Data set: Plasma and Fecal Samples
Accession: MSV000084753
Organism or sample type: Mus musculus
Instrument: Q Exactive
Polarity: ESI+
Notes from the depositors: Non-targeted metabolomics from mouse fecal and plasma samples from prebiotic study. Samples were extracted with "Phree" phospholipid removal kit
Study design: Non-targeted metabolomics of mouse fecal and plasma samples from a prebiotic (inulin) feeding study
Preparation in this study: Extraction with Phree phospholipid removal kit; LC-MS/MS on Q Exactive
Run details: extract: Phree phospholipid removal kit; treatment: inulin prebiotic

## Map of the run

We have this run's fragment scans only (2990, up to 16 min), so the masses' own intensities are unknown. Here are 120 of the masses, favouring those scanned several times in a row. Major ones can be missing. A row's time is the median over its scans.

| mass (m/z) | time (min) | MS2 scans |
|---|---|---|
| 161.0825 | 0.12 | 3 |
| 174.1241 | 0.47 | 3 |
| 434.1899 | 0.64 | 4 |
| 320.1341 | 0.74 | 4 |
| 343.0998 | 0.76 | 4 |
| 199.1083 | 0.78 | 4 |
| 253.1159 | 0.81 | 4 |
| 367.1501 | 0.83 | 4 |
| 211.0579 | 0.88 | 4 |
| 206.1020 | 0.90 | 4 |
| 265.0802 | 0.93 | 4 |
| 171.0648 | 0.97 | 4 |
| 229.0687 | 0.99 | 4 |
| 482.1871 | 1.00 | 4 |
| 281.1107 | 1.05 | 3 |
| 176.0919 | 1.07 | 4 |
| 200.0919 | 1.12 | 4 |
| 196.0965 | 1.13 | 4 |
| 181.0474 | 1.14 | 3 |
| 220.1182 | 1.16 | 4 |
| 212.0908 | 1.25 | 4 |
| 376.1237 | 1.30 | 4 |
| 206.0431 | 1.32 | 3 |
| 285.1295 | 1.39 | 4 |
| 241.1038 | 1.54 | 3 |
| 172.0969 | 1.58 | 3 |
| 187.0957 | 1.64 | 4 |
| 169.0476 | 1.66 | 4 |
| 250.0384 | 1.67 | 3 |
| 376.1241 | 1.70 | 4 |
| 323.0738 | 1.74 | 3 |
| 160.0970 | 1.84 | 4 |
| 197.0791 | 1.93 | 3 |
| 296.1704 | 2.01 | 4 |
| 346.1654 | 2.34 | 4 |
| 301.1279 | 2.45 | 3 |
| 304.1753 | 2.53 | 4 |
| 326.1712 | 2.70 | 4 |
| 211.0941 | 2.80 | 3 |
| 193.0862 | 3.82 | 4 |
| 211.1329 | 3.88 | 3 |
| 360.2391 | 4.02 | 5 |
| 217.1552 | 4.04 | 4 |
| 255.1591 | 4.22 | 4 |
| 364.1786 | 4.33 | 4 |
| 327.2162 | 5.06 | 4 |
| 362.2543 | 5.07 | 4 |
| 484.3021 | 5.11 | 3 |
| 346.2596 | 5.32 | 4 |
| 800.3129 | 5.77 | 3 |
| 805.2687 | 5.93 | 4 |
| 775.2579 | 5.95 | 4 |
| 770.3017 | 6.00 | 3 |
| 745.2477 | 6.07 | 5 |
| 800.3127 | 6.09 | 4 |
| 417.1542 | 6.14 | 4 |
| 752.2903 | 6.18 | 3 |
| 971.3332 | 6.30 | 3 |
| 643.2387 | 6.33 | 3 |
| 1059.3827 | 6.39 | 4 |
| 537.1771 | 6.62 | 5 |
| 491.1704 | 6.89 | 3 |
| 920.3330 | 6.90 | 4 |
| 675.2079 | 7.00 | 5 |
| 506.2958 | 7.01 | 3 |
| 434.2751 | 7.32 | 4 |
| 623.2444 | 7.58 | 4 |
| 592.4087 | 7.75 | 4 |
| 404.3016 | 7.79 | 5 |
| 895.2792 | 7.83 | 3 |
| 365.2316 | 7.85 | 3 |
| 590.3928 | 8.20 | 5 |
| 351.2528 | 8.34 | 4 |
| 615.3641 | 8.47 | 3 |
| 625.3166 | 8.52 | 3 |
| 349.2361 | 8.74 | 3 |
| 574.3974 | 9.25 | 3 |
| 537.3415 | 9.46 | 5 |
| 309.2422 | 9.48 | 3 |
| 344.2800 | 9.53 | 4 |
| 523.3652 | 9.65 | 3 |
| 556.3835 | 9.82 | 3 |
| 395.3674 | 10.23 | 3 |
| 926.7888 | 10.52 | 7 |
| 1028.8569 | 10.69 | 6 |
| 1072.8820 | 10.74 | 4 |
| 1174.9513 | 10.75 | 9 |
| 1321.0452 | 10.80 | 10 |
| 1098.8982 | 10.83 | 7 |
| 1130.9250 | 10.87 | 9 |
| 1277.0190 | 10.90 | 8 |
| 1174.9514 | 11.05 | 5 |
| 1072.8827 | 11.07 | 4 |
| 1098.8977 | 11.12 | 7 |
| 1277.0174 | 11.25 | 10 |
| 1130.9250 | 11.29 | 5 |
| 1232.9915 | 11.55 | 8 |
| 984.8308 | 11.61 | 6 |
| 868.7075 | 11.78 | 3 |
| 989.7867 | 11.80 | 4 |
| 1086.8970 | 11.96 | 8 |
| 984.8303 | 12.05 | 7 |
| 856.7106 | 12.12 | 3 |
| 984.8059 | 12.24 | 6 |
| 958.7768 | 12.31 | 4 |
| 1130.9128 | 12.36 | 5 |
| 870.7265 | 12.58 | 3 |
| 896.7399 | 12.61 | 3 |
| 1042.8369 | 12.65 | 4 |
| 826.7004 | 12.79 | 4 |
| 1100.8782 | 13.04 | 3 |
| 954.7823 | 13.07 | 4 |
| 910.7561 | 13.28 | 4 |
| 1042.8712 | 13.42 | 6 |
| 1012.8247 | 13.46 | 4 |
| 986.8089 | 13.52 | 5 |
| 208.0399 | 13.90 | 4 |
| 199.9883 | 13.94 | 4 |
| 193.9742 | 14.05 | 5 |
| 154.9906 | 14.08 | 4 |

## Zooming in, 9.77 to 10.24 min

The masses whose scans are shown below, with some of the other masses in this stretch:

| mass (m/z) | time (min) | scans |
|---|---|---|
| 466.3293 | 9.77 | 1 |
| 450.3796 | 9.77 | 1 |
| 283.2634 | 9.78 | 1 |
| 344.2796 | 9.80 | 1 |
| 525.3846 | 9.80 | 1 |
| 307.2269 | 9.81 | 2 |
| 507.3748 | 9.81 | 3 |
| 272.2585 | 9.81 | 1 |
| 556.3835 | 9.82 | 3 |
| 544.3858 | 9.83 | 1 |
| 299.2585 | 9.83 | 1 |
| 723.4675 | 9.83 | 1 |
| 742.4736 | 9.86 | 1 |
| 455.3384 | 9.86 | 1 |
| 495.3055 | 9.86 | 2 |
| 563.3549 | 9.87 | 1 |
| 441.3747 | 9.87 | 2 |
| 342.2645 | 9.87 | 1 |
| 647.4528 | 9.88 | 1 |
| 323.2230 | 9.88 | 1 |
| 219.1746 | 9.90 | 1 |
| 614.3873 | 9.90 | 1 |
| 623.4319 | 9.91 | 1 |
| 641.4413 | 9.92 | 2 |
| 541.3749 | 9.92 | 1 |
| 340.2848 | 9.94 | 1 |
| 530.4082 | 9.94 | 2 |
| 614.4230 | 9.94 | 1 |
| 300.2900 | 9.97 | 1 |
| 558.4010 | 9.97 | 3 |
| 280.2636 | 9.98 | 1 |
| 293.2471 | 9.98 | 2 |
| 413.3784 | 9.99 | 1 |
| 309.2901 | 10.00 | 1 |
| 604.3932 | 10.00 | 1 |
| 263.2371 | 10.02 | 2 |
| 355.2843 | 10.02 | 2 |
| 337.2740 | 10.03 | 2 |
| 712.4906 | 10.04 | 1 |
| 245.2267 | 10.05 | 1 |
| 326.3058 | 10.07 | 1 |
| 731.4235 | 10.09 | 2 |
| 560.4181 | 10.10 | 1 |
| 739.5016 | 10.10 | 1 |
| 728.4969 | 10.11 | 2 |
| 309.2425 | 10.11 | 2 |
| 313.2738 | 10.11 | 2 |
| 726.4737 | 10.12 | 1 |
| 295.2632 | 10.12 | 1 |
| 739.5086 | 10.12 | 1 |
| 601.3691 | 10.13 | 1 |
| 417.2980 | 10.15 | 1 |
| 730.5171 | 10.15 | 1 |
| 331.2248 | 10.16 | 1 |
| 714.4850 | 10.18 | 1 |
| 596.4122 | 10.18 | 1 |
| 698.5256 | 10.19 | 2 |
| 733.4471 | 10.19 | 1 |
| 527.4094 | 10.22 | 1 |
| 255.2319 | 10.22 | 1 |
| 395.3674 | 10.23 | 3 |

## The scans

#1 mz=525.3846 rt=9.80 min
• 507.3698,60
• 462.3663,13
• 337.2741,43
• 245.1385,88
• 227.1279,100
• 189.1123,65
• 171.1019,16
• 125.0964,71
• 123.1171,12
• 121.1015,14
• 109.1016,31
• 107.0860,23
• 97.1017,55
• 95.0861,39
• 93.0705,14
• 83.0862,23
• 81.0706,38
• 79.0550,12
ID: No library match. Formula: undetermined. Small ions: 125.0964 C8H13O+, 109.1016 C8H13+, 97.1017 C7H13+, 95.0861 C7H11+, 81.0706 C6H9+.

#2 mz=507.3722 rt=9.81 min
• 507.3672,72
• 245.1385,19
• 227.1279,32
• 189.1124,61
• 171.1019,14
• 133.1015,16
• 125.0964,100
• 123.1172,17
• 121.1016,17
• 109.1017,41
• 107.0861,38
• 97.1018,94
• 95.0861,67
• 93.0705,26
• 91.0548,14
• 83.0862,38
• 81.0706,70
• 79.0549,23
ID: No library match. Ranked ion formulas (unconfirmed): C27H55O6S+ 0.27. Small ions: 125.0964 C8H13O+, 109.1017 C8H13+, 97.1018 C7H13+, 95.0861 C7H11+, 81.0706 C6H9+.

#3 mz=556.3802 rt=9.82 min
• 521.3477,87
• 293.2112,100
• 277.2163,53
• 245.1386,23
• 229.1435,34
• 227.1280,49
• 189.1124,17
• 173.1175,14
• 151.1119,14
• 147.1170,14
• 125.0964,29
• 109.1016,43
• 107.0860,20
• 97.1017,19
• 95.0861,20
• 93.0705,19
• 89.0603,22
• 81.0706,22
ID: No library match. Formula: undetermined. Small ions: 125.0964 C8H13O+, 109.1016 C8H13+, 95.0861 C7H11+, 89.0603 C4H9O2+, 81.0706 C6H9+. Possible markers: 89.0603 (polyethylene glycol unit).

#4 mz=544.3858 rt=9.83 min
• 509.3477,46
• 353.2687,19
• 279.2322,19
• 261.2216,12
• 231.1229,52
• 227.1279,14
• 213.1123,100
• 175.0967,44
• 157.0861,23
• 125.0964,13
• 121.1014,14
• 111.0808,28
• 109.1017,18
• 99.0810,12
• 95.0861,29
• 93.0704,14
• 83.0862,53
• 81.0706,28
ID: Tentative composition C29H54NO8+. This ion alone may not settle the call.

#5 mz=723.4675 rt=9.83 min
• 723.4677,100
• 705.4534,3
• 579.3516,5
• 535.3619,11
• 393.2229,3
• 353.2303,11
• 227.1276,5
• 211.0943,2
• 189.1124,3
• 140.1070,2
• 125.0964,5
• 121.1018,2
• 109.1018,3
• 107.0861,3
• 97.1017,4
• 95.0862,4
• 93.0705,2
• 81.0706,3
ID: Tentative composition C40H67O11+.

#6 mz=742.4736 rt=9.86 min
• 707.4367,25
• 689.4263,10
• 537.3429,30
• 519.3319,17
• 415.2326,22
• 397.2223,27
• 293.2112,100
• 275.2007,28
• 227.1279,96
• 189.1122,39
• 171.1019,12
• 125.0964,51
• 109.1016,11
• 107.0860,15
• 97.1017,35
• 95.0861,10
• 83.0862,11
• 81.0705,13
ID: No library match. Ranked ion formulas (unconfirmed): C39H68NO12+ 0.74. Neutral losses: H2O + NH3 to 707.4367. Small ions: 171.1019 C9H15O3+, 125.0964 C8H13O+, 107.0860 C8H11+, 97.1017 C7H13+, 81.0705 C6H9+.

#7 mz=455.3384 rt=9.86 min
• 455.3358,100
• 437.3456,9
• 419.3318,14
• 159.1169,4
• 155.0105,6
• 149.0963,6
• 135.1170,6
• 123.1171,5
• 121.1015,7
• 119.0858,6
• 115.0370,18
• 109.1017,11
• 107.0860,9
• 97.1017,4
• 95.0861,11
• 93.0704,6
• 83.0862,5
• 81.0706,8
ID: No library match. Formula: undetermined. Small ions: 121.1015 C9H13+, 109.1017 C8H13+, 107.0860 C8H11+, 95.0861 C7H11+, 81.0706 C6H9+.

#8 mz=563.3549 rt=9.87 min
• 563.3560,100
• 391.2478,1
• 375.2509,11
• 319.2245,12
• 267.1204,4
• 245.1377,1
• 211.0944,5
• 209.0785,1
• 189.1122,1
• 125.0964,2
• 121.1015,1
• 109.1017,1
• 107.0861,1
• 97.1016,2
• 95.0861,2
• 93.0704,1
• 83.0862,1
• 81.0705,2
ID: Tentative composition C30H52NaO8+.

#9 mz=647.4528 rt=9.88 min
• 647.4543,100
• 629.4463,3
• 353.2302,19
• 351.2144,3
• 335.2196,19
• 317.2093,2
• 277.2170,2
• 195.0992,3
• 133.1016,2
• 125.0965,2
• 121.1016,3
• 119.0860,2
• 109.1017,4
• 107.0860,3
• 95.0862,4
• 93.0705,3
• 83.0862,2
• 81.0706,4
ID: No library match. Formula: undetermined. Small ions: 121.1016 C9H13+, 109.1017 C8H13+, 107.0860 C8H11+, 95.0862 C7H11+, 81.0706 C6H9+.

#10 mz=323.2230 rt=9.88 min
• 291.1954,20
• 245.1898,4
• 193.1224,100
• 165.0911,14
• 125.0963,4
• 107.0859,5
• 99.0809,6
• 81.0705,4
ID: Likely formula C19H30O4 ([M+H]+, ion C19H31O4+).

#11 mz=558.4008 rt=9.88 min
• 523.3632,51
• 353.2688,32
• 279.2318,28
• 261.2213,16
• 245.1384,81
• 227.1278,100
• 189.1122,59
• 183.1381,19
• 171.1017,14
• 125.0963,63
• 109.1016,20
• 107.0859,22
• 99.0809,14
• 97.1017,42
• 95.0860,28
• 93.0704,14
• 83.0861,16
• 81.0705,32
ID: Tentative composition C30H56NO8+.

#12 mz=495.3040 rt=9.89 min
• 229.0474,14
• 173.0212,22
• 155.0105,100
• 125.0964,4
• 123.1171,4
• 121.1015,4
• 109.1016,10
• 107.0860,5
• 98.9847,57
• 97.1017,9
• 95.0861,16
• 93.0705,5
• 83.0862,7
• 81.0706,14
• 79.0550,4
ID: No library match. Formula: undetermined. Small ions: 109.1016 C8H13+, 97.1017 C7H13+, 95.0861 C7H11+, 83.0862 C6H11+, 81.0706 C6H9+.

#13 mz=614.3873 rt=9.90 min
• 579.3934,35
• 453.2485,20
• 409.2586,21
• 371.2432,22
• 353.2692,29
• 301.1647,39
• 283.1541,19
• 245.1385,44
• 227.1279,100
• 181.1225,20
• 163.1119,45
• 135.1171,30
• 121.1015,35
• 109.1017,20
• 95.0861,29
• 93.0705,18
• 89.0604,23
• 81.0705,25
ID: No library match. Ranked ion formulas (unconfirmed): C30H57NNaO10+ 0.11. Small ions: 163.1119 C11H15O+, 135.1171 C10H15+, 121.1015 C9H13+, 95.0861 C7H11+, 81.0705 C6H9+.

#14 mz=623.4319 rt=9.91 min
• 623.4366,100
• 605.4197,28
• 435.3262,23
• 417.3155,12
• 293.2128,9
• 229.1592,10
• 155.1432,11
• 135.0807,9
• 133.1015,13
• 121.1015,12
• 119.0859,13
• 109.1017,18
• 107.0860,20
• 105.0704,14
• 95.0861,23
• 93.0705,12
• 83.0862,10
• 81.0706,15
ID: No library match. Ranked ion formulas (unconfirmed): C39H59O6+ 0.89. Small ions: 109.1017 C8H13+, 107.0860 C8H11+, 105.0704 C8H9+, 95.0861 C7H11+, 81.0706 C6H9+.

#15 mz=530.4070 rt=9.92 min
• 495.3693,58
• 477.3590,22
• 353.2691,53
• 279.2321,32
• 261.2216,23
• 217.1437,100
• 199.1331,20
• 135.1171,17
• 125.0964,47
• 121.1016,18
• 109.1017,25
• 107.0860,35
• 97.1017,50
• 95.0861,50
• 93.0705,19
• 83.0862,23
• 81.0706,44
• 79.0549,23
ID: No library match. Ranked ion formulas (unconfirmed): C29H56NO7+ 0.42. Neutral losses: H2O + NH3 to 495.3693. Small ions: 125.0964 C8H13O+, 107.0860 C8H11+, 97.1017 C7H13+, 95.0861 C7H11+, 81.0706 C6H9+.

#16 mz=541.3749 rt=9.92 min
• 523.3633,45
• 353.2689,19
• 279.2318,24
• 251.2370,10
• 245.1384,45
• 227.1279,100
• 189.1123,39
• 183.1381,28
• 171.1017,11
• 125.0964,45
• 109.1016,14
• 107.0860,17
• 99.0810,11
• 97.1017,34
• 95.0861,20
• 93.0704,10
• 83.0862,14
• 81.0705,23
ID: Tentative composition C30H53O8+.

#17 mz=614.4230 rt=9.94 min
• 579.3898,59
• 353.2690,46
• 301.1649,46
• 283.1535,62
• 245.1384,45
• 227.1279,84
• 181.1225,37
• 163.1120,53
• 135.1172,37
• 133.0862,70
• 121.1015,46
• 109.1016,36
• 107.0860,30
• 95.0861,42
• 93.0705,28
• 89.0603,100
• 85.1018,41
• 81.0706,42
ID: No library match. Formula: undetermined. Small ions: 163.1120 C11H15O+, 133.0862 C6H13O3+, 121.1015 C9H13+, 89.0603 C4H9O2+, 81.0706 C6H9+. Possible markers: 133.0862 (polyethylene glycol unit), 89.0603 (polyethylene glycol unit).

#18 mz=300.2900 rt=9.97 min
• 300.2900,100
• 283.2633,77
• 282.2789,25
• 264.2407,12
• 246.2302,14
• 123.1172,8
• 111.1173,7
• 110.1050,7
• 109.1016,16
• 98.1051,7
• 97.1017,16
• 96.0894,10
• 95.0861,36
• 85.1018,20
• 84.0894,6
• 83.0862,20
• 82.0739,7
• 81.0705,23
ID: [M+H]+ of C18H37NO2; probably Palmitoylethanolamide, CCCCCCCCCCCCCCCC(=O)NCCO or a near isomer. Likely class: Organonitrogen compounds.

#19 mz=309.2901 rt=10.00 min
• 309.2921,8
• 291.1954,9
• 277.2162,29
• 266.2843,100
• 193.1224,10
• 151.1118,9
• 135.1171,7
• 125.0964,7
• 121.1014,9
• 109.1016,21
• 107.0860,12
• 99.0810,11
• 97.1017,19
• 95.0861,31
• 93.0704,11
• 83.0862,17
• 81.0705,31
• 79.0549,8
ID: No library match. Ranked ion formulas (unconfirmed): C19H37N2O+ 0.48. Neutral losses: HNCO to 266.2843. Small ions: 109.1016 C8H13+, 97.1017 C7H13+, 95.0861 C7H11+, 83.0862 C6H11+, 81.0705 C6H9+.

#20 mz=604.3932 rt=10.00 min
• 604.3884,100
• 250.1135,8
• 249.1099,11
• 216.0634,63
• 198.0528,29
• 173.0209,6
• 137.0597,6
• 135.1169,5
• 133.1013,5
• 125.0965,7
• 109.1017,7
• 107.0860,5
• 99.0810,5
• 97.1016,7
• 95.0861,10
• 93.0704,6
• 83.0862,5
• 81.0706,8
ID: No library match. Formula: undetermined. Small ions: 125.0965 C8H13O+, 109.1017 C8H13+, 97.1016 C7H13+, 95.0861 C7H11+, 81.0706 C6H9+.

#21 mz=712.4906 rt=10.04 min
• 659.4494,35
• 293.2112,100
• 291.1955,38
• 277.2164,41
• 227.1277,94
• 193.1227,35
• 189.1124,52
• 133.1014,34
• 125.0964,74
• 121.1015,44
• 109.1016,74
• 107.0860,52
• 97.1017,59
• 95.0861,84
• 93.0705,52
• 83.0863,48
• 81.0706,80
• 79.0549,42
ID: Tentatively the lipid PA 36:5 (C39H67O8P, [M+NH4]+).

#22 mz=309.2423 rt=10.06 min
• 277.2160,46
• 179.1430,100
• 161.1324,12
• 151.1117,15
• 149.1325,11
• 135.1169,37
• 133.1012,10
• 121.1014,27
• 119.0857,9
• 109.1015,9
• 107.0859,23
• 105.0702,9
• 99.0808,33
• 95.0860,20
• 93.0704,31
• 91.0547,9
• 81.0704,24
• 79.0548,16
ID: Tentatively the lipid FA 18:3;O methyl ester (C19H32O3, [M+H]+).

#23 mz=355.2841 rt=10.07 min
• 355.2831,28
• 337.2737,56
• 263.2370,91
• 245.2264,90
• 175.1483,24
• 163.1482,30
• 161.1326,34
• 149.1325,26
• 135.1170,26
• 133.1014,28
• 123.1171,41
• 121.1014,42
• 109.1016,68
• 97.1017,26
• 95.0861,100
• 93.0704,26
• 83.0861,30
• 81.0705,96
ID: Likely formula C21H38O4 ([M+H]+, ion C21H39O4+).

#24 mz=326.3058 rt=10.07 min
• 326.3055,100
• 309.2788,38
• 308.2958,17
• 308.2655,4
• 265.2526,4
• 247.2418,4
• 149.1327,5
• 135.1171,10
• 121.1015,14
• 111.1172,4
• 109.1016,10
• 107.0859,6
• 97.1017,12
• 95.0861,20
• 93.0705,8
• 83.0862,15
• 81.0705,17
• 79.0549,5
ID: Tentatively the lipid NAE 18:1 (C20H39NO2, [M+H]+).

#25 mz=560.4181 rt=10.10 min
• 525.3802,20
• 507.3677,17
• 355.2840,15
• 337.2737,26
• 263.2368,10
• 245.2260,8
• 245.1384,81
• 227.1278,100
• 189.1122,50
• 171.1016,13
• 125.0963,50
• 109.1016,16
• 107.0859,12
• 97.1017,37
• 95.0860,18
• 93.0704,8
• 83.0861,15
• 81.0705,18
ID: Tentative composition C30H58NO8+.

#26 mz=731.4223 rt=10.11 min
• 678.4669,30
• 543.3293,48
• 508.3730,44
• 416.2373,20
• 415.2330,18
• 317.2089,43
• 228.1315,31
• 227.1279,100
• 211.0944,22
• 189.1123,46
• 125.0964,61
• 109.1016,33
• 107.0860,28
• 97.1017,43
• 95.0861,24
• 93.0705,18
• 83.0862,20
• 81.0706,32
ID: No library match. Formula: undetermined. Small ions: 125.0964 C8H13O+, 109.1016 C8H13+, 107.0860 C8H11+, 97.1017 C7H13+, 81.0706 C6H9+.

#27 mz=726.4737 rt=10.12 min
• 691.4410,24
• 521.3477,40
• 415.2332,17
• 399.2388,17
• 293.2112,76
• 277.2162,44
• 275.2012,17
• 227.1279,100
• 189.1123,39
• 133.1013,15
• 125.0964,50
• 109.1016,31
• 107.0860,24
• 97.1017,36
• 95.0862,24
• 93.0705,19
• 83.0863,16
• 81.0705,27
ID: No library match. Formula: undetermined. Small ions: 125.0964 C8H13O+, 109.1016 C8H13+, 107.0860 C8H11+, 97.1017 C7H13+, 81.0705 C6H9+.

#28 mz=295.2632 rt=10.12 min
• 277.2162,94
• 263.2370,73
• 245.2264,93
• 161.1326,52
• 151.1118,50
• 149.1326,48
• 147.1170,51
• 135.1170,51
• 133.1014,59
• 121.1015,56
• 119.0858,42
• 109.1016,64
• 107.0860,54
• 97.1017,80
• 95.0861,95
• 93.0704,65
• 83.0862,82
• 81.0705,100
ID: Tentatively the lipid FA 18:1;O methyl ester (C19H36O3, [M+H-H2O]+).

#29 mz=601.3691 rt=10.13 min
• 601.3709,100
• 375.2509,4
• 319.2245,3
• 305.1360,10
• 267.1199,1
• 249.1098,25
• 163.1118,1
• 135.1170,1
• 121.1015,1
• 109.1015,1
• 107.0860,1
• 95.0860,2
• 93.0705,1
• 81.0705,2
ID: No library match. Ranked ion formulas (unconfirmed): C33H54NaO8+ 0.13. Small ions: 135.1170 C10H15+, 95.0860 C7H11+, 81.0705 C6H9+.

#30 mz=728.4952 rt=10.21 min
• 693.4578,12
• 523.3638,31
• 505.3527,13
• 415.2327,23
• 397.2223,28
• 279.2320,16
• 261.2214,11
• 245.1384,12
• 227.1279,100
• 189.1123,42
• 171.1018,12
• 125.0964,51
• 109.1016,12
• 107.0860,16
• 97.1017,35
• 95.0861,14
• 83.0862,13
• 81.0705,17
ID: Tentative composition C39H70NO11+.

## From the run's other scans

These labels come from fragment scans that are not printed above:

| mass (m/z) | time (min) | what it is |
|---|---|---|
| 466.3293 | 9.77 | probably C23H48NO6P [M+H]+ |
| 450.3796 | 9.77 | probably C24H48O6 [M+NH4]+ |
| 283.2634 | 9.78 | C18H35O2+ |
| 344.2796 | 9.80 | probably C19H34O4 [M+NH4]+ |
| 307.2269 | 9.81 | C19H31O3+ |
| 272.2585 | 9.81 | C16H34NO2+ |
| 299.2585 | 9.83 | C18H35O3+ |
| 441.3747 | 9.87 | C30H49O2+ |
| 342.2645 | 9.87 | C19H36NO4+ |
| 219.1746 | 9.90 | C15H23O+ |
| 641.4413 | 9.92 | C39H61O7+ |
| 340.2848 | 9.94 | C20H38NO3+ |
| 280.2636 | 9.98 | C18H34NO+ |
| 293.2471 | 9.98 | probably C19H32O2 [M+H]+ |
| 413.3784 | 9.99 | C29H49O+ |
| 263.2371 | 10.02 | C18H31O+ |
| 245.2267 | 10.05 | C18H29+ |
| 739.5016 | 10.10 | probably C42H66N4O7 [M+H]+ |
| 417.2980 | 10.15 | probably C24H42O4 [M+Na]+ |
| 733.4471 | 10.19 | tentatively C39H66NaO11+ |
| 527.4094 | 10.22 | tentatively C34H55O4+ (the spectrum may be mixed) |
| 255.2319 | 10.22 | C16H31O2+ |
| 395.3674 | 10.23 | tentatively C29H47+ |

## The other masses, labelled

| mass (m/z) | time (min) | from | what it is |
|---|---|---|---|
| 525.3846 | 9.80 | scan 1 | not assigned |
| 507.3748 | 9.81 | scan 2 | not assigned |
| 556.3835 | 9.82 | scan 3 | not assigned |
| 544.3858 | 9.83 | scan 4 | tentatively C29H54NO8+ |
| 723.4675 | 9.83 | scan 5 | tentatively C40H67O11+ |
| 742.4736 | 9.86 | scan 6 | not assigned |
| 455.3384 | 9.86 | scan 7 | not assigned |
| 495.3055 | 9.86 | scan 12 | not assigned |
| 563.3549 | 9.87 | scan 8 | tentatively C30H52NaO8+ |
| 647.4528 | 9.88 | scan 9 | not assigned |
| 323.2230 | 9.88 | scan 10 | probably C19H30O4 [M+H]+ |
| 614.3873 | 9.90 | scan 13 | not assigned |
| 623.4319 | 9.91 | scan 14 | not assigned |
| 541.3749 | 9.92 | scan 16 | tentatively C30H53O8+ |
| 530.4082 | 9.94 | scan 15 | not assigned |
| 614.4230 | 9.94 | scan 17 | not assigned |
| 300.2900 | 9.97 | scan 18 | likely Palmitoylethanolamide or an isomer, C18H37NO2 [M+H]+ |
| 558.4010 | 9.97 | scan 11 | tentatively C30H56NO8+ |
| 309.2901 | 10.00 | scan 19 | not assigned |
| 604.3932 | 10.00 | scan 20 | not assigned |
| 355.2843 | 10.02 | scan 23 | probably C21H38O4 [M+H]+ |
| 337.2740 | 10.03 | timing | probably [M+H-H2O]+ of the molecule that gives 355.2843 (C21H38O4) |
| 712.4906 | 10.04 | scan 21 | tentatively PA 36:5, C39H67O8P [M+NH4]+ |
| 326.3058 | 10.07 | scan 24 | tentatively NAE 18:1, C20H39NO2 [M+H]+ |
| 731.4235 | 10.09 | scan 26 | not assigned |
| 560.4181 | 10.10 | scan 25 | tentatively C30H58NO8+ |
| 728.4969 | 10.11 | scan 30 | tentatively C39H70NO11+ |
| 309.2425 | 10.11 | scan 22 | tentatively FA 18:3;O methyl ester, C19H32O3 [M+H]+ |
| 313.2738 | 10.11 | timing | probably [M+H]+ of the molecule that gives 295.2632 (tentatively FA 18:1;O methyl ester) |
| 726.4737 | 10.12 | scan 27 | not assigned |
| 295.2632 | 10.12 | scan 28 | tentatively FA 18:1;O methyl ester, C19H36O3 [M+H-H2O]+ |
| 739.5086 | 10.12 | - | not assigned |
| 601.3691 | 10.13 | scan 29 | not assigned |
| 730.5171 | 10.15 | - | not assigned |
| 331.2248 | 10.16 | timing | probably [M+Na]+ of the molecule that gives 309.2425 (tentatively FA 18:3;O methyl ester) |
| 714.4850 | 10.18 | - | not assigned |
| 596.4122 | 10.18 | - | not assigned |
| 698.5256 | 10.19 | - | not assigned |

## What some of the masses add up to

- At 10.02 min, 2 masses probably come from one molecule, C21H38O4: 355.2843 [M+H]+ and 337.2740 [M+H-H2O]+.
- At 10.11 min, 2 masses probably come from one molecule, tentatively FA 18:3;O methyl ester (C19H32O3): 309.2425 [M+H]+ and 331.2248 [M+Na]+.
- At 10.12 min, 2 masses probably come from one molecule, tentatively FA 18:1;O methyl ester (C19H36O3): 295.2632 [M+H-H2O]+ and 313.2738 [M+H]+.